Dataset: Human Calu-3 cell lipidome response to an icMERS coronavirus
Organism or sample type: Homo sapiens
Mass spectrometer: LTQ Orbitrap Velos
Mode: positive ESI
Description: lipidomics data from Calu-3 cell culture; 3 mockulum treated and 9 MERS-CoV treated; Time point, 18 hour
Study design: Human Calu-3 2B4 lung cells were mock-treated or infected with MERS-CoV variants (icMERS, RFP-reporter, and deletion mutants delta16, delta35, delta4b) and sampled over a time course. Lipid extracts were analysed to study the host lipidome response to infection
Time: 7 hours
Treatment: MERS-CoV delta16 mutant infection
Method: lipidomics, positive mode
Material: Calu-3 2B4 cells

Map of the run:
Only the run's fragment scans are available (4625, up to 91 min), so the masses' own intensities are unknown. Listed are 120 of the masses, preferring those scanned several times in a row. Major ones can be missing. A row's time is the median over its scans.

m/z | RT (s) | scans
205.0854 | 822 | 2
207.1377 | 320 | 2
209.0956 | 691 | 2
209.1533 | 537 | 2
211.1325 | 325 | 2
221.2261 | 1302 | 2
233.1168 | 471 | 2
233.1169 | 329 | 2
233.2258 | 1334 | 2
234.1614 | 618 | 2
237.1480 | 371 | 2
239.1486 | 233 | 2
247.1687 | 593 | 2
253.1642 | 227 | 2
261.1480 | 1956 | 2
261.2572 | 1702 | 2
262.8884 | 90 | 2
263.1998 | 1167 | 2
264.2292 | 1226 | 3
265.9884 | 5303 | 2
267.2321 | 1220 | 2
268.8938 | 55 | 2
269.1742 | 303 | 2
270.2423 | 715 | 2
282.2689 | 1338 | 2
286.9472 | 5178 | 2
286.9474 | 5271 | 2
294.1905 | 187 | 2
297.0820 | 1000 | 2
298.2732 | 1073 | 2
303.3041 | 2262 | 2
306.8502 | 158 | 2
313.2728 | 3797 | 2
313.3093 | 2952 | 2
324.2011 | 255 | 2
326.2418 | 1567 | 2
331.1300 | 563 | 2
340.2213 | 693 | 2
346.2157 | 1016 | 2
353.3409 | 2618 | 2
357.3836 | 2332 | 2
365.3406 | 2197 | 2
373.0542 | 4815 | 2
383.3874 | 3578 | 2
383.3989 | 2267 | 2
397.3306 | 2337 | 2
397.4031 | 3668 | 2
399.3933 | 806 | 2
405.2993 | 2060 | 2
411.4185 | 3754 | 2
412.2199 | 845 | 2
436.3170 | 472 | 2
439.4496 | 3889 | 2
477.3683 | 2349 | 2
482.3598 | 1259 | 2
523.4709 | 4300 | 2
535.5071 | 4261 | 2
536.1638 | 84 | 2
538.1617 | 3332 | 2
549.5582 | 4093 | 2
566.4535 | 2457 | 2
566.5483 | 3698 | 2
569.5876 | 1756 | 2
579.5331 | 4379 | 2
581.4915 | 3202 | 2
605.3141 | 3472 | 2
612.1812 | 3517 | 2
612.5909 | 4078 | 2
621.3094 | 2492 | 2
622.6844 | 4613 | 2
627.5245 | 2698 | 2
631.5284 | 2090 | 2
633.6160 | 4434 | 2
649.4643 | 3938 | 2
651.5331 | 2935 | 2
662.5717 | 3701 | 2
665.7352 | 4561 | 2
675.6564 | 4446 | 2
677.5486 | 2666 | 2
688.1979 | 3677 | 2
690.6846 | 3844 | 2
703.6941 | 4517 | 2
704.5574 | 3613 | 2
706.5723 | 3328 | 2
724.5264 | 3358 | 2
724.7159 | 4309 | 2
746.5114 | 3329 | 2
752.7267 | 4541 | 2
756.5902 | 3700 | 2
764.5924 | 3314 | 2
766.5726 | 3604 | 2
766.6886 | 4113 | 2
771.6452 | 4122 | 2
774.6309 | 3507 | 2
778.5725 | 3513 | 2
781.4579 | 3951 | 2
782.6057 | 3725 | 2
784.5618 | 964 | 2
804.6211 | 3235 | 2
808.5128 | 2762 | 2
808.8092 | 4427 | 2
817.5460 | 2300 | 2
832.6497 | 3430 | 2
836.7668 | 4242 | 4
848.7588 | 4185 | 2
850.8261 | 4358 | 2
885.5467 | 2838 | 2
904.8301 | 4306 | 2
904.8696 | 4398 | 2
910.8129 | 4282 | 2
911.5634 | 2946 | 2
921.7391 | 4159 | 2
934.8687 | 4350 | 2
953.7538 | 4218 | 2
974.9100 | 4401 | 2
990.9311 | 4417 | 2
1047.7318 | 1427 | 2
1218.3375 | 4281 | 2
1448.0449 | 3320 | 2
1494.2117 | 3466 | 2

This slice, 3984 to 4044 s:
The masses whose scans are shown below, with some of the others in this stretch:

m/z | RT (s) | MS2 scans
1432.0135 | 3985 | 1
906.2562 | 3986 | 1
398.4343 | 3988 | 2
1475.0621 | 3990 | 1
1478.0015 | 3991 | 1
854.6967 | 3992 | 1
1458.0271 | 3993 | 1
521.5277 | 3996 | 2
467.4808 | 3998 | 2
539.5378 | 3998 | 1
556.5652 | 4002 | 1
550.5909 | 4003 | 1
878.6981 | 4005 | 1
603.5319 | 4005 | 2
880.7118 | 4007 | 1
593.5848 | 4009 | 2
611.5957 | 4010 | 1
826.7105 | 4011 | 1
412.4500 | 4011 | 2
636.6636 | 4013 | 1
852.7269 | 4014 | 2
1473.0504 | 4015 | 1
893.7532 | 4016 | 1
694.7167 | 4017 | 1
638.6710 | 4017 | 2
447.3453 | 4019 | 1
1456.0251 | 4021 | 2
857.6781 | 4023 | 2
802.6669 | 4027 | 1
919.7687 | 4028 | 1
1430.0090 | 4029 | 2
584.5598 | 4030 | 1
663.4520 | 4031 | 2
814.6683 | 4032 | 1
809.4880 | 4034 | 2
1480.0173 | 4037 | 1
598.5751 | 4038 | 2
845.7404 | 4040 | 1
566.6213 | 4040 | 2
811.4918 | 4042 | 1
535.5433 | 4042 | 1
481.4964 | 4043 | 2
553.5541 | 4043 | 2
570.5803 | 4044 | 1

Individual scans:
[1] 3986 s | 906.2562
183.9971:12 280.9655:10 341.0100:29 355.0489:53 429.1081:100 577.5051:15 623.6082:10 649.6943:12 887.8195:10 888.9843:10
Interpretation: Reads as siloxane background ion. This scan alone may not settle the call.

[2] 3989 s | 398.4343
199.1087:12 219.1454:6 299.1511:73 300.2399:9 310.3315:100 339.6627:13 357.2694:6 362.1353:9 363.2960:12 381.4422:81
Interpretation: Ion formula C26H56NO+; adduct and structure open. This scan alone may not settle the call. Much of the strong signal is not assigned to this ion.

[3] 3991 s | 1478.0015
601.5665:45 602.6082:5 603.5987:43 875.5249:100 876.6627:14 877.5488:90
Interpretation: Ion formula probably C81H148NaO17P2+. This scan alone may not settle the call. Much of the strong signal is not assigned to this ion.

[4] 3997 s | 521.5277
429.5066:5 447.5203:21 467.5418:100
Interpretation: Ion formula probably C35H69O2+. This ion alone may not settle the call. Much of the strong signal is not assigned to this ion.

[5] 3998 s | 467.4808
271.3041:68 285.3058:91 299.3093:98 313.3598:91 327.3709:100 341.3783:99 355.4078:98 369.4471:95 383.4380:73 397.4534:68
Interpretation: Ion formula probably C31H63O2+. This scan alone may not settle the call. Much of the strong signal is not assigned to this ion.

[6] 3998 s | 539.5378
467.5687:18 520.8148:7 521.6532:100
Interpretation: Reads as inorganic or metal-containing ion.

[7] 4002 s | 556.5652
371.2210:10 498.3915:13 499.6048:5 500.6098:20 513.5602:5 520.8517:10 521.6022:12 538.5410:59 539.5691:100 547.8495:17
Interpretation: Ion formula probably C35H74NO3+. Much of the strong signal is not assigned to this ion.

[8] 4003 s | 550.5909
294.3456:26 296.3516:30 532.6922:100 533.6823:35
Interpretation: Reads as inorganic or metal-containing ion.

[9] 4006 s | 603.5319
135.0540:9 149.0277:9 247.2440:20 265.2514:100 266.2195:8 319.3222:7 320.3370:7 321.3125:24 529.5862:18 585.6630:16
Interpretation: C39H71O4+; most likely C39H72O5 as [M+H-H2O]+. No structure assigned. Likely class: Glycerolipids. This scan alone may not settle the call.
Peak formulas, by exact mass:
  265.2514 C18H33O+

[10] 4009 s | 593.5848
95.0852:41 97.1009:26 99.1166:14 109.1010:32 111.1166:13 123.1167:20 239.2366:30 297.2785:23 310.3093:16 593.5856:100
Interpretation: Ion formula probably C39H77O3+. This scan alone may not settle the call.
Peak formulas, by exact mass:
  95.0852 C7H11+
  97.1009 C7H13+
  99.1166 C7H15+
  109.1010 C8H13+
  111.1166 C8H15+
  123.1167 C9H15+
  239.2366 C16H31O+
  297.2785 C19H37O2+
  593.5856 precursor

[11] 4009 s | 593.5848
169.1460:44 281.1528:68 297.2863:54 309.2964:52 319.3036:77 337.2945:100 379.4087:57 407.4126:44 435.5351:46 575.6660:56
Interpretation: Ion formula probably C39H77O3+. This scan alone may not settle the call. Much of the strong signal is not assigned to this ion.

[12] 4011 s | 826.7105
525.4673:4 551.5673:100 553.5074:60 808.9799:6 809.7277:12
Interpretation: Ion formula C49H96NO8+; adduct and structure open. This scan alone may not settle the call.

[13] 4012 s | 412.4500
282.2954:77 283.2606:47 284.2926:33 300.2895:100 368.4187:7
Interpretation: Ion formula C27H58NO+; adduct and structure open. This scan alone may not settle the call. Much of the strong signal is not assigned to this ion.

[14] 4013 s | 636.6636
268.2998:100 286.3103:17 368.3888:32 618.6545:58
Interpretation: Tentatively N-[(2S,3R)-3-hydroxyoctadecan-2-yl]tetracosanamide, CCCCCCCCCCCCCCCCCCCCCCCC(=O)NC(C)C(O)CCCCCCCCCCCCCCC or a related isomer (C42H85NO2, [M+H]+).
Peak formulas, by exact mass:
  268.2998 C18H38N+
  286.3103 C18H40NO+
  368.3888 C24H50NO+
  618.6545 C42H84NO+ loss of H2O

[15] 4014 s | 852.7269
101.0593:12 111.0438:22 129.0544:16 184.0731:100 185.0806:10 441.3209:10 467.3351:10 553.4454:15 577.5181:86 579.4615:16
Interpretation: By mass alone: 129.0544 C6H9O3+, 111.0438 C6H7O2+, 101.0593 C5H9O2+. No formula scored well. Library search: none.

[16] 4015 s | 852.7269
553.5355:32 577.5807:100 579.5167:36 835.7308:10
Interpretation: Ion formula probably C51H98NO8+. This scan alone may not settle the call.

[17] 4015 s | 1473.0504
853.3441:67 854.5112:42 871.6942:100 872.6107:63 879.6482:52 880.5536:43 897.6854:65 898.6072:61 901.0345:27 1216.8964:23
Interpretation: Ion formula probably C81H152NO17P2+. Much of the strong signal is not assigned to this ion.

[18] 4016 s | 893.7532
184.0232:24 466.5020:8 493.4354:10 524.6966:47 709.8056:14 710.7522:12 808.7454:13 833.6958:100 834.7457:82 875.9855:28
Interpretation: Ion formula probably C53H101N2O8+. This ion alone may not settle the call.

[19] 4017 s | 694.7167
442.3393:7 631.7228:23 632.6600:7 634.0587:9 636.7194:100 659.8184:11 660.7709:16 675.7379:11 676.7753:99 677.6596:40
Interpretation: Reads as inorganic or metal-containing ion.

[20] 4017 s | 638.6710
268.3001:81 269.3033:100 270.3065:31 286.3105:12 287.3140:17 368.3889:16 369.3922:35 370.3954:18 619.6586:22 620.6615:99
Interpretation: Ion formula C42H86NO2+; adduct and structure open. The selected precursor is its M+2 isotope peak.

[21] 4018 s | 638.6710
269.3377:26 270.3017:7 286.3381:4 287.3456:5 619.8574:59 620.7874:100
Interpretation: Ion formula C42H86NO2+; adduct and structure open. The selected precursor is its M+2 isotope peak.

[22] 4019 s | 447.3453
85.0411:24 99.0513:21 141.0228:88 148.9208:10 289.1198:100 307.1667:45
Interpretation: Ion formula probably C28H47O4+. This scan alone may not settle the call. Much of the strong signal is not assigned to this ion.

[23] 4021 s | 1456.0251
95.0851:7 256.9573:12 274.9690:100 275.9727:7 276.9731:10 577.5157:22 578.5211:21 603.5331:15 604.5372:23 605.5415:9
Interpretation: Ion formula probably C81H149O17P2+. This ion alone may not settle the call.

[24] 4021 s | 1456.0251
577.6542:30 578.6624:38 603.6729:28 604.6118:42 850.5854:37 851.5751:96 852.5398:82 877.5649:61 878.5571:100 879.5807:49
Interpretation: Ion formula probably C81H149O17P2+. This ion alone may not settle the call. Much of the strong signal is not assigned to this ion.

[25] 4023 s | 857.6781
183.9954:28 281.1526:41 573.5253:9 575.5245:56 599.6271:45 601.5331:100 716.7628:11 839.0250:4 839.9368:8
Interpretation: Ion formula C51H94NaO8+; adduct and structure open. This scan alone may not settle the call.

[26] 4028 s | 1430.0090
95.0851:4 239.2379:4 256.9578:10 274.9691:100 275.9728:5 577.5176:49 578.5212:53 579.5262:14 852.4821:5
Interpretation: Ion formula probably C79H147O17P2+. This ion alone may not settle the call. Much of the strong signal is not assigned to this ion.

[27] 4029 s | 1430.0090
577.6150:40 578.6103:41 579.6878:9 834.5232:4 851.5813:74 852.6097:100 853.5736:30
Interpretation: Ion formula probably C79H147O17P2+. This ion alone may not settle the call. Much of the strong signal is not assigned to this ion.

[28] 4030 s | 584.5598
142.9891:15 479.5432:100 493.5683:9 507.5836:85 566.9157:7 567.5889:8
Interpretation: Ion formula probably C36H74NO4+. This scan alone may not settle the call.
Peak formulas, by exact mass:
  493.5683 C35H73+ loss of CHNO4

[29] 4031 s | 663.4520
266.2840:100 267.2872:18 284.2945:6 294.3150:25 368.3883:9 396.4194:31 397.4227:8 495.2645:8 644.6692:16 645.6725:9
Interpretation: Ion formula C42H64O4P+; adduct and structure open. This scan alone may not settle the call. Much of the strong signal is not assigned to this ion.

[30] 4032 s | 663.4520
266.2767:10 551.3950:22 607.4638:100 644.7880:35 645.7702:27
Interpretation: Tentatively Tris(2,4-di-tert-butylphenyl)phosphate, CC(C)(C)c1ccc(OP(=O)(Oc2ccc(C(C)(C)C)cc2C(C)(C)C)Oc2ccc(C(C)(C)C)cc2C(C)(C)C)c(C(C)(C)C)c1 or a related isomer (C42H63O4P, [M+H]+). This scan alone may not settle the call.
Chance of each structure for C42H63O4P [M+H]+:
  Tris(2,4-di-tert-butylphenyl)phosphate, CC(C)(C)c1ccc(OP(=O)(Oc2ccc(C(C)(C)C)cc2C(C)(C)C)Oc2ccc(C(C)(C)C)cc2C(C)(C)C)c(C(C)(C)C)c1 (0.40)
  tris(2,6-ditert-butylphenyl) phosphate, CC(C)(C)c1cccc(C(C)(C)C)c1OP(=O)(Oc1c(C(C)(C)C)cccc1C(C)(C)C)Oc1c(C(C)(C)C)cccc1C(C)(C)C (0.03)
  tris(2,5-ditert-butylphenyl) phosphate, CC(C)(C)c1ccc(C(C)(C)C)c(OP(=O)(Oc2cc(C(C)(C)C)ccc2C(C)(C)C)Oc2cc(C(C)(C)C)ccc2C(C)(C)C)c1 (0.03)
  none of these (0.54)

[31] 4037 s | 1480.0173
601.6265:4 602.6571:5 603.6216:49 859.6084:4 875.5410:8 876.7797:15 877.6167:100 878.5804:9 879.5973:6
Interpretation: Ion formula probably C81H150NaO17P2+. This scan alone may not settle the call. Much of the strong signal is not assigned to this ion.

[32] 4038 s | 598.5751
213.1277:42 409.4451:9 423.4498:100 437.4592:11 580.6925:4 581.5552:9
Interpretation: Ion formula probably C37H76NO4+. Much of the strong signal is not assigned to this ion.

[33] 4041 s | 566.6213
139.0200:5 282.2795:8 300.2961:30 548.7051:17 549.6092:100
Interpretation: Ion formula probably C38H80NO+. This scan alone may not settle the call. Much of the strong signal is not assigned to this ion.

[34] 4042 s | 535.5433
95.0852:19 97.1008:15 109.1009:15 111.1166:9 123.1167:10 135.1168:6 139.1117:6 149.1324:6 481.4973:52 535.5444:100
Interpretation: Reads as inorganic or metal-containing ion. This scan alone may not settle the call.

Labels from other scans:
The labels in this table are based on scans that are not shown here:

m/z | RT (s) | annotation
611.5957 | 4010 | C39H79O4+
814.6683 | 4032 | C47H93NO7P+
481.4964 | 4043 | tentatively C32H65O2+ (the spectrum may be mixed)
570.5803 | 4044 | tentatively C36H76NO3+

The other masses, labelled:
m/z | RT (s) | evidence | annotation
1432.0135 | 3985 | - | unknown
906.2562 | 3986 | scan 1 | probably a siloxane background ion
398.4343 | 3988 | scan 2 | probably C26H56NO+ (the spectrum may be mixed)
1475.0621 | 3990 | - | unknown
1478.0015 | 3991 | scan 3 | tentatively C81H148NaO17P2+ (the spectrum may be mixed)
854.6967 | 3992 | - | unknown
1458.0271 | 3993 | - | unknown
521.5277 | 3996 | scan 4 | tentatively C35H69O2+ (the spectrum may be mixed)
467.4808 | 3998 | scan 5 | tentatively C31H63O2+ (the spectrum may be mixed)
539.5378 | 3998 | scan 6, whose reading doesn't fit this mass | unknown
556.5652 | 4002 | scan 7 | tentatively C35H74NO3+ (the spectrum may be mixed)
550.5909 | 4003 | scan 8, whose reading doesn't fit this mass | unknown
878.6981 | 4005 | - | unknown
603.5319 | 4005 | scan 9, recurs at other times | probably C39H72O5 [M+H-H2O]+ (perhaps background, or a peak's tail)
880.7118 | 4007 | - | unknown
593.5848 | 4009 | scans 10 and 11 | tentatively C39H77O3+
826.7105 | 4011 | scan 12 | probably C49H96NO8+
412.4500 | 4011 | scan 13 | probably C27H58NO+ (the spectrum may be mixed)
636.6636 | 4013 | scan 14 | tentatively N-[(2S,3R)-3-hydroxyoctadecan-2-yl]tetracosanamide or an isomer, C42H85NO2 [M+H]+
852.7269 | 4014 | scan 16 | tentatively C51H98NO8+
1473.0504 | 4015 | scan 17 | tentatively C81H152NO17P2+ (the spectrum may be mixed)
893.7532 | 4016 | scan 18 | tentatively C53H101N2O8+
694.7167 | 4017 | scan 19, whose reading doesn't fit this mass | unknown
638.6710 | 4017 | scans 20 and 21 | perhaps an isotope peak of C42H86NO2+
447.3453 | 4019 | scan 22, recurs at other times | tentatively C28H47O4+ (the spectrum may be mixed) (perhaps background, or a peak's tail)
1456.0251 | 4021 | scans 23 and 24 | tentatively C81H149O17P2+
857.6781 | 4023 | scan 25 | probably C51H94NaO8+
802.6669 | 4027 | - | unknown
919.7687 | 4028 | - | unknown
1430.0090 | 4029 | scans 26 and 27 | tentatively C79H147O17P2+ (the spectrum may be mixed)
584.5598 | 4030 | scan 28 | tentatively C36H74NO4+
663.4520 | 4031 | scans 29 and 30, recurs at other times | tentatively Tris(2,4-di-tert-butylphenyl)phosphate or an isomer, C42H63O4P [M+H]+, usually a lab contaminant (perhaps background, or a peak's tail)
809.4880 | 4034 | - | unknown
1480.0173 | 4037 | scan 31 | tentatively C81H150NaO17P2+ (the spectrum may be mixed)
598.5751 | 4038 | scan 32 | tentatively C37H76NO4+ (the spectrum may be mixed)
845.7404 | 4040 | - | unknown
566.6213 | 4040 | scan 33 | tentatively C38H80NO+ (the spectrum may be mixed)
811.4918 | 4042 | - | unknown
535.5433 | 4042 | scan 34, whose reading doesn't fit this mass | unknown
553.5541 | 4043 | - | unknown